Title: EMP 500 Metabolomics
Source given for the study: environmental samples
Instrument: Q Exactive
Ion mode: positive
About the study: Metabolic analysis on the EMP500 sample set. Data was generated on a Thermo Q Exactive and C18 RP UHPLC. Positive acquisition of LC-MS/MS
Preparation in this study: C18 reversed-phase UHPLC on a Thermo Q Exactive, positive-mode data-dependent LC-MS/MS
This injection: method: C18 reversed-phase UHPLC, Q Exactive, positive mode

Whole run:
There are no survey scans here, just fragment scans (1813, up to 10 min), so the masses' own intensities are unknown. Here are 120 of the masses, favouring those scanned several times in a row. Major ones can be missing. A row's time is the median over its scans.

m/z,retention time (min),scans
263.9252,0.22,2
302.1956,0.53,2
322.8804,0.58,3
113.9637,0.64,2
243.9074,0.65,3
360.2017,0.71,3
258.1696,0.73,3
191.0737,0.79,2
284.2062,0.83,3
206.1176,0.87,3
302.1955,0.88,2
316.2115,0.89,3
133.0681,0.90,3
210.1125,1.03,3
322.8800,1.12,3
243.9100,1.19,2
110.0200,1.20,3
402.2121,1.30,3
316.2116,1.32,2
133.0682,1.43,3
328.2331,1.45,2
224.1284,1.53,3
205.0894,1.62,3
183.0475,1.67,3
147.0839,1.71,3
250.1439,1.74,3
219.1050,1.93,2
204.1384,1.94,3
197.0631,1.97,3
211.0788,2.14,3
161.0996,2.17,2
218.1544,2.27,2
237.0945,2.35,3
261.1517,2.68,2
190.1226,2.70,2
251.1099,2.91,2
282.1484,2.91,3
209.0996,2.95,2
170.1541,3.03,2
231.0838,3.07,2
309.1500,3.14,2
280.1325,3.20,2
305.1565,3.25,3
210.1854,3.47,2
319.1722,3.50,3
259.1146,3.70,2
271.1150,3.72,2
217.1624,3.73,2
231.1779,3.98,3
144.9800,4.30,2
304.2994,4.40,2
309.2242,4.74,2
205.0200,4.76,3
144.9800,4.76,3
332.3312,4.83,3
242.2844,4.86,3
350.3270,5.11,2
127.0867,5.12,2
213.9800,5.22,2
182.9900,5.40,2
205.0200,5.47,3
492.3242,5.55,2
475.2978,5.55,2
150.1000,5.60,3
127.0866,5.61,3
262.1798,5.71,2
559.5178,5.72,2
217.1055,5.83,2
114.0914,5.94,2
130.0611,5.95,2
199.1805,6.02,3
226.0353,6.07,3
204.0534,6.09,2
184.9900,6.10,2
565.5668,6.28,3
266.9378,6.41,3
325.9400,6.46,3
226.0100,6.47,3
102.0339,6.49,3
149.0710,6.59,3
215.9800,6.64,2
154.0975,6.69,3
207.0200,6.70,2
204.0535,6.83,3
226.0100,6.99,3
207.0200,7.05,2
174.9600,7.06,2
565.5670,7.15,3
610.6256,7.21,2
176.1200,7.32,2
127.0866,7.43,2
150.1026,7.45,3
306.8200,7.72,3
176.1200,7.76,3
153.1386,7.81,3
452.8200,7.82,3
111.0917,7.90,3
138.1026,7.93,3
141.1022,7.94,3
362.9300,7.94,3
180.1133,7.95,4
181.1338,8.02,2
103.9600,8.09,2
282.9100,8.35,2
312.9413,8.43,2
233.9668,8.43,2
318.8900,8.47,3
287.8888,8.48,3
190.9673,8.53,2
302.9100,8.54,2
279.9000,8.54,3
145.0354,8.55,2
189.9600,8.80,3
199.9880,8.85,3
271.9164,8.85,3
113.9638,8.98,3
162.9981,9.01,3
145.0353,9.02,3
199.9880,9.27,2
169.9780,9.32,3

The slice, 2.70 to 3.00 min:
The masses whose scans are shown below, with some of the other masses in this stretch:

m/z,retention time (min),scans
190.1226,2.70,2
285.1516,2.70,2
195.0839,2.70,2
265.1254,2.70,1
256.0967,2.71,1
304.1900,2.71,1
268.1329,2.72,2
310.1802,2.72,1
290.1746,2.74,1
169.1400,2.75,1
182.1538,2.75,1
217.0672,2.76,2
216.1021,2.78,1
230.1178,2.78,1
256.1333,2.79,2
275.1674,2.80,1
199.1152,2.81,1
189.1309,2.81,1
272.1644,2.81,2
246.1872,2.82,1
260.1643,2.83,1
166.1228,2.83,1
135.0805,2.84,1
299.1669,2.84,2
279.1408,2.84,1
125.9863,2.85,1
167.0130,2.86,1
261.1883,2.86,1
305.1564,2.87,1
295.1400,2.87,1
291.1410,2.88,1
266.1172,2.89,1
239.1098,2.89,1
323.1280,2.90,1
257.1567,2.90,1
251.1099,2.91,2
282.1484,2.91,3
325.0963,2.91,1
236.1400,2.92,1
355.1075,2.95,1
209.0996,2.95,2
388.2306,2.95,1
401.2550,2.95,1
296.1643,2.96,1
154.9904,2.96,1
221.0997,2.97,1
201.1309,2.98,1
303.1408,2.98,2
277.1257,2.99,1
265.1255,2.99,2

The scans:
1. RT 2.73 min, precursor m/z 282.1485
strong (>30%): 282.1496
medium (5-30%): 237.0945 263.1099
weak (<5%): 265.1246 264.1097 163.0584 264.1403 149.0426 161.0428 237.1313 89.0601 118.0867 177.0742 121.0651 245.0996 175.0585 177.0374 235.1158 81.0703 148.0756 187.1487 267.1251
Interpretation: Tentative composition C18H20NO2+. A better scan would help confirm this.

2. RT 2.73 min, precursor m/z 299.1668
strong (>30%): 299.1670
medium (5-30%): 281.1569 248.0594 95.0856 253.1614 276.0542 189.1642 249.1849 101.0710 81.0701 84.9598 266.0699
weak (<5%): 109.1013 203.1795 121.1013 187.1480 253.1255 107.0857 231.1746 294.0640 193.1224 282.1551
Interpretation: Precursor loses H2O to 281.1569, CH2O2 to 253.1614, C2H6O to 253.1255. Small ions: 121.1013 C9H13+, 109.1013 C8H13+, 107.0857 C8H11+, 95.0856 C7H11+, 81.0701 C6H9+.

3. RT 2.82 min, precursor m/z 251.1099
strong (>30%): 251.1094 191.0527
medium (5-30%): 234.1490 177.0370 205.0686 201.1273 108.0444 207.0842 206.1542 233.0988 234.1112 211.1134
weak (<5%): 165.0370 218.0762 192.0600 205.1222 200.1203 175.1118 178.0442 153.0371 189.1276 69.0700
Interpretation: The ion is C14H19O2S+.
Peaks: 69.0700 = C5H9+ | 153.0371 = C8H9OS+ (loss of C6H10O) | 165.0370 = C9H9OS+ (loss of C5H10O) | 175.1118 = C12H15O+ (loss of C2H4OS) | 177.0370 = C10H9OS+ (loss of C4H10O) | 189.1276 = C13H17O+ (loss of CH2OS) | 191.0527 = C11H11OS+ (loss of C3H8O) | 201.1273 = C14H17O+ (loss of H2OS) | 205.0686 = C12H13OS+ (loss of C2H6O) | 205.1222 = C13H17O2+ (loss of CH2S) | 207.0842 = C12H15OS+ (loss of C2H4O) | 218.0762 = C13H14OS+• | 233.0988 = C14H17OS+ (loss of H2O) | 251.1094 = precursor

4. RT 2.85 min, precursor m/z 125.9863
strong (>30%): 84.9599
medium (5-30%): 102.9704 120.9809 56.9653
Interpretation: Likely calcium adduct ion: CaC3H4NO2+.

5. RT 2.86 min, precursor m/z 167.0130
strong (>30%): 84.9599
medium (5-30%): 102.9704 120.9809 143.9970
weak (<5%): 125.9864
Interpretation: Likely inorganic or metal-containing ion.

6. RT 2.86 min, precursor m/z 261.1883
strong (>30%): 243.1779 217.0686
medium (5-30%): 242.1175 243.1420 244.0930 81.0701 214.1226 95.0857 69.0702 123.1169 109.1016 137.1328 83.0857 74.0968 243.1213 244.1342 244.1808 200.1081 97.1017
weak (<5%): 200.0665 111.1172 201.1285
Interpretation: Precursor loses H2O to 243.1779. Small ions: 97.1017 C7H13+, 83.0857 C6H11+, 74.0968 C4H12N+, 69.0702 C5H9+.

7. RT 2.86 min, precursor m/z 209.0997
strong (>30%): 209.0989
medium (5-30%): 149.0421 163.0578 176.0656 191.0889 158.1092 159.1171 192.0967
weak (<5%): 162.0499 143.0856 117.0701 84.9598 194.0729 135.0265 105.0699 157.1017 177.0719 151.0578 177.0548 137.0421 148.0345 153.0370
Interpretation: The ion is C12H17OS+.
Peaks: 105.0699 = C8H9+ | 117.0701 = C9H9+ (loss of C3H8OS) | 135.0265 = C8H7S+ (loss of C4H10O) | 137.0421 = C8H9S+ (loss of C4H8O) | 143.0856 = C11H11+ | 149.0421 = C9H9S+ (loss of C3H8O) | 151.0578 = C9H11S+ (loss of C3H6O) | 153.0370 = C8H9OS+ (loss of C4H8) | 157.1017 = C12H13+ | 158.1092 = C12H14+• | 159.1171 = C12H15+ (loss of H2OS) | 162.0499 = C10H10S+• | 163.0578 = C10H11S+ (loss of C2H6O) | 176.0656 = C11H12S+• | 191.0889 = C12H15S+ (loss of H2O) | 192.0967 = C12H16S+• | 209.0989 = precursor

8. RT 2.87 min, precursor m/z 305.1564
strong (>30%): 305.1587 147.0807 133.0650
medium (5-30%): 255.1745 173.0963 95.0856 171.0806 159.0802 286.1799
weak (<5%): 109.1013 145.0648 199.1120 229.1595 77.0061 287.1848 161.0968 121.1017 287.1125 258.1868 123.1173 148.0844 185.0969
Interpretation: [M+Na]+ of C12H26O7, probably Hexaethylene glycol, OCCOCCOCCOCCOCCOCCO. Another ion of the same compound would help confirm this.
Peaks: 95.0856 = C7H11+ | 109.1013 = C8H13+ | 121.1017 = C9H13+ | 123.1173 = C9H15+ | 133.0650 = C9H9O+ | 145.0648 = C10H9O+ | 147.0807 = C10H11O+ | 159.0802 = C11H11O+ | 161.0968 = C11H13O+ | 305.1587 = precursor

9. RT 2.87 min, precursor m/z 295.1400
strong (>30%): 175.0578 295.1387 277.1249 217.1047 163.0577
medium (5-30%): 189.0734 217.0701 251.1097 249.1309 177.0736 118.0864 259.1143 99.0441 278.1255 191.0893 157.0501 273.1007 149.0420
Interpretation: Tentative composition C13H19N4O4+.

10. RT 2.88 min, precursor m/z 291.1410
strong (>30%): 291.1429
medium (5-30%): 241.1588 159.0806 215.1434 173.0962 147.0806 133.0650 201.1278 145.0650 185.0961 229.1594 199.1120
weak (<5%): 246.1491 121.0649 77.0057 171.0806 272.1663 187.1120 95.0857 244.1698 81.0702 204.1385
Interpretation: Candidate ion formulas, none certain: C17H23O2S+ 0.77. If C17H23O2S+: fragment formulas: 241.1588 C17H21O+, 229.1594 C16H21O+, 215.1434 C15H19O+, 201.1278 C14H17O+, 199.1120 C14H15O+, 187.1120 C13H15O+, 185.0961 C13H13O+, 173.0962 C12H13O+, 171.0806 C12H11O+, 159.0806 C11H11O+, 147.0806 C10H11O+, 145.0650 C10H9O+, 133.0650 C9H9O+, 121.0649 C8H9O+, 95.0857 C7H11+, 81.0702 C6H9+, 77.0057 C2H5OS+.

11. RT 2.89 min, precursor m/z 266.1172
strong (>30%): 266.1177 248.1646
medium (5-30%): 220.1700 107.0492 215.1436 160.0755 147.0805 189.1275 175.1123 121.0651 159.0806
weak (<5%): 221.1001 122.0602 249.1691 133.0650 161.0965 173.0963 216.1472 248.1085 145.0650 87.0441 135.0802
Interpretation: Small ions: 122.0602 C7H8NO+, 121.0651 C8H9O+.

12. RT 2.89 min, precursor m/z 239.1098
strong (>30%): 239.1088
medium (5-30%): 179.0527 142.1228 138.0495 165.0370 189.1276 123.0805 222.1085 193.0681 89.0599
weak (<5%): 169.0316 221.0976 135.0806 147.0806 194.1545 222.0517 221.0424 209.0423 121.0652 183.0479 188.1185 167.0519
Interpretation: The ion is C13H19O2S+. Another ion of the same compound would help confirm this.
Peaks: 121.0652 = C8H9O+ | 123.0805 = C8H11O+ | 135.0806 = C9H11O+ | 138.0495 = C8H10S+• | 147.0806 = C10H11O+ (loss of C3H8OS) | 165.0370 = C9H9OS+ (loss of C4H10O) | 167.0519 = C9H11OS+ (loss of C4H8O) | 169.0316 = C8H9O2S+ (loss of C5H10) | 179.0527 = C10H11OS+ (loss of C3H8O) | 183.0479 = C9H11O2S+ (loss of C4H8) | 189.1276 = C13H17O+ (loss of H2OS) | 193.0681 = C11H13OS+ (loss of C2H6O) | 222.1085 = C13H18OS+• | 239.1088 = precursor

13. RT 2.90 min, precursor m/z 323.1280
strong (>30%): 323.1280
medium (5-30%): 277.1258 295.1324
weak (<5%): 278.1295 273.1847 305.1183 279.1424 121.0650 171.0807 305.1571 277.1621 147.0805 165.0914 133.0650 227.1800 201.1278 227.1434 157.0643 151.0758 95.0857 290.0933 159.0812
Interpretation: The ion is C20H19O4+.

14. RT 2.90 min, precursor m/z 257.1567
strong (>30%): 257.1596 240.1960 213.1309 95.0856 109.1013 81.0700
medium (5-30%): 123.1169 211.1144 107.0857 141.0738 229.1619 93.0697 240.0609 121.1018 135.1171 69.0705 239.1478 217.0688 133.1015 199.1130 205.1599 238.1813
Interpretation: Tentative composition C14H25O2S+.
Peaks: 69.0705 = C5H9+ | 81.0700 = C6H9+ | 93.0697 = C7H9+ | 95.0856 = C7H11+ | 107.0857 = C8H11+ | 109.1013 = C8H13+ | 121.1018 = C9H13+ | 123.1169 = C9H15+ | 133.1015 = C10H13+ | 135.1171 = C10H15+ | 141.0738 = C8H13S+ | 205.1599 = C14H21O+ | 211.1144 = C12H19OS+ (loss of C2H6O) | 213.1309 = C12H21OS+ (loss of C2H4O) | 229.1619 = C13H25OS+ (loss of CO) | 239.1478 = C14H23OS+ (loss of H2O) | 257.1596 = precursor

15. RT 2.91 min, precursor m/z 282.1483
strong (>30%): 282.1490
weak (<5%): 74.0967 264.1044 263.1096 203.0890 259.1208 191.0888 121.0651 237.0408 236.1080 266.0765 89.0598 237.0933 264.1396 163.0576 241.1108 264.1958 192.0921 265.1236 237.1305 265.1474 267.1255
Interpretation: Tentative composition C18H20NO2+. A better scan would help confirm this.

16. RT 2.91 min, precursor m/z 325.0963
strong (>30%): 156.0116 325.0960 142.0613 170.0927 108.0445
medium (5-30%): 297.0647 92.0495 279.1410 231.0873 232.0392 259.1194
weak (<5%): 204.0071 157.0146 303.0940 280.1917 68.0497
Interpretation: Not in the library, but it fragments like sulfacytine (CCn1ccc(NS(=O)(=O)c2ccc(N)cc2)nc1=O) offset by +30.0106 = +CH2O. (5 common, 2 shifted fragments) Likely C13H16N4O4S, observed as [M+H]+. The formula is firmer than the structure.
Peaks: 68.0497 = C4H6N+ | 92.0495 = C6H6N+ | 108.0445 = C6H6NO+ | 142.0613 = C5H8N3O2+ | 156.0116 = C6H6NO2S+ | 170.0927 = C7H12N3O2+ | 325.0960 = precursor

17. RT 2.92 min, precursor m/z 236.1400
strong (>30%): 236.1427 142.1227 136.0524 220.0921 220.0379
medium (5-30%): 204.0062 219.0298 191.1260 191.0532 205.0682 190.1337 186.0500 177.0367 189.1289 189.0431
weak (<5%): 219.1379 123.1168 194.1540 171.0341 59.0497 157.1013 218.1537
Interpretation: Tentative composition C11H23ClNO2+. A better scan would help confirm this.

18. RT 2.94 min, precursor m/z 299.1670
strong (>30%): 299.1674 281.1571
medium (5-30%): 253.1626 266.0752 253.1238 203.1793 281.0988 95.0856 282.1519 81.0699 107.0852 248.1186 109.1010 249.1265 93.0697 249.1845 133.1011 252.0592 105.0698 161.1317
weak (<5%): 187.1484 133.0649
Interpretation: Tentative composition C16H27O3S+.
Peaks: 81.0699 = C6H9+ | 93.0697 = C7H9+ | 95.0856 = C7H11+ | 105.0698 = C8H9+ | 107.0852 = C8H11+ | 109.1010 = C8H13+ | 133.0649 = C9H9O+ | 133.1011 = C10H13+ | 161.1317 = C12H17+ | 187.1484 = C14H19+ | 203.1793 = C15H23+ (loss of CH4O3S) | 249.1845 = C16H25O2+ (loss of H2OS) | 253.1626 = C15H25OS+ (loss of CH2O2) | 281.1571 = C16H25O2S+ (loss of H2O) | 299.1674 = precursor

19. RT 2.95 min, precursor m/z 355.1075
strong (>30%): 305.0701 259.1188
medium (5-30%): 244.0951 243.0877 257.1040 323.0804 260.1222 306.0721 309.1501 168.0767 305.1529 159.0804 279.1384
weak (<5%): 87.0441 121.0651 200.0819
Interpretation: Likely formula C14H18N4O5S ([M+H]+, ion C14H19N4O5S+).
Peaks: 159.0804 = C11H11O+ | 168.0767 = C7H10N3O2+ | 243.0877 = C12H11N4O2+ | 244.0951 = C12H12N4O2+• | 257.1040 = C13H13N4O2+ | 259.1188 = C13H15N4O2+ (loss of CH4O3S) | 305.0701 = C13H13N4O3S+ | 323.0804 = C13H15N4O4S+ (loss of CH4O)

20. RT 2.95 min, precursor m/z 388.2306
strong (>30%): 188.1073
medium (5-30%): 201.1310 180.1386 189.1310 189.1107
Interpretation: Candidate ion formulas, none certain: C23H34NO2S+ 0.38.

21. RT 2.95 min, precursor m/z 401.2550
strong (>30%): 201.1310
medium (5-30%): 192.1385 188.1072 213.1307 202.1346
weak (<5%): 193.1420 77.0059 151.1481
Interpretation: Possibly a dimer of the ion at 201.1310. Candidate ion formulas, none certain: C22H41O2S2+ 0.18.

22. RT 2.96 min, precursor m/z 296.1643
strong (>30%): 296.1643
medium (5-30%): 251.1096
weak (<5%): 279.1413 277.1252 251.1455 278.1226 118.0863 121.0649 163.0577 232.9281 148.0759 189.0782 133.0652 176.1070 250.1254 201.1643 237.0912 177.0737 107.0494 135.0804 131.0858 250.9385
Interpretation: Tentative composition C19H22NO2+.

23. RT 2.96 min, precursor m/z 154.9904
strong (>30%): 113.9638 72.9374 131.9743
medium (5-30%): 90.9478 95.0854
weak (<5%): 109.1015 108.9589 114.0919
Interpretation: Likely inorganic or metal-containing ion.

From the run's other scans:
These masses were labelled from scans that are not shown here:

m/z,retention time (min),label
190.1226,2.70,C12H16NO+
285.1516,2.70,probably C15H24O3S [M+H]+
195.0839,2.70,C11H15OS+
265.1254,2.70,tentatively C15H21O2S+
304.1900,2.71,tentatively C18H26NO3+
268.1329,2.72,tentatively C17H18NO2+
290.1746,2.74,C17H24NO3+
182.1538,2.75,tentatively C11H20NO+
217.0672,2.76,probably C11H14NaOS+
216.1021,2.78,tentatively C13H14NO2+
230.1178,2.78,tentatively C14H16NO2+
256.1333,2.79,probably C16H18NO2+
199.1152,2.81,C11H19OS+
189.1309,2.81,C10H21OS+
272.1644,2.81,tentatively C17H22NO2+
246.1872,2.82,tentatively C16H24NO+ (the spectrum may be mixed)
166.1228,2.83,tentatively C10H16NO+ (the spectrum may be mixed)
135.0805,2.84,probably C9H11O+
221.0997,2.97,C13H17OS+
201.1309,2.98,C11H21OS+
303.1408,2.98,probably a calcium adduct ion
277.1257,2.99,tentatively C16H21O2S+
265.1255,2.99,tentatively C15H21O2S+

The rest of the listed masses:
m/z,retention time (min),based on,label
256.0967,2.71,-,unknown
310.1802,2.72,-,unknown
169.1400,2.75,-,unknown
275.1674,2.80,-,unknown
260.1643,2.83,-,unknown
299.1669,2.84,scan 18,tentatively C16H27O3S+
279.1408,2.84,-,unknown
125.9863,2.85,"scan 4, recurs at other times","probably a calcium adduct ion (perhaps background, or a peak's tail)"
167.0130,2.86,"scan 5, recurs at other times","probably an inorganic or metal-containing ion (perhaps background, or a peak's tail)"
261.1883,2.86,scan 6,unknown
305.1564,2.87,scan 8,"likely Hexaethylene glycol, C12H26O7 [M+Na]+, usually a lab contaminant"
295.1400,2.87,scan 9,tentatively C13H19N4O4+
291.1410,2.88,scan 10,unknown
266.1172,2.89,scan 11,unknown
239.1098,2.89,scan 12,probably C13H19O2S+
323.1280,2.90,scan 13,probably C20H19O4+
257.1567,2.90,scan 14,tentatively C14H25O2S+
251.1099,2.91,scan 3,C14H19O2S+
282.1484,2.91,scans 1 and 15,tentatively C18H20NO2+
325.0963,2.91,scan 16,probably C13H16N4O4S [M+H]+
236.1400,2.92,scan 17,tentatively C11H23ClNO2+
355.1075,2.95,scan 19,probably C14H18N4O5S [M+H]+
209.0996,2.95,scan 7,C12H17OS+
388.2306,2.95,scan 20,unknown
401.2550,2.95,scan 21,unknown
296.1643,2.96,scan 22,tentatively C19H22NO2+
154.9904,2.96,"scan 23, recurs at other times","probably an inorganic or metal-containing ion (perhaps background, or a peak's tail)"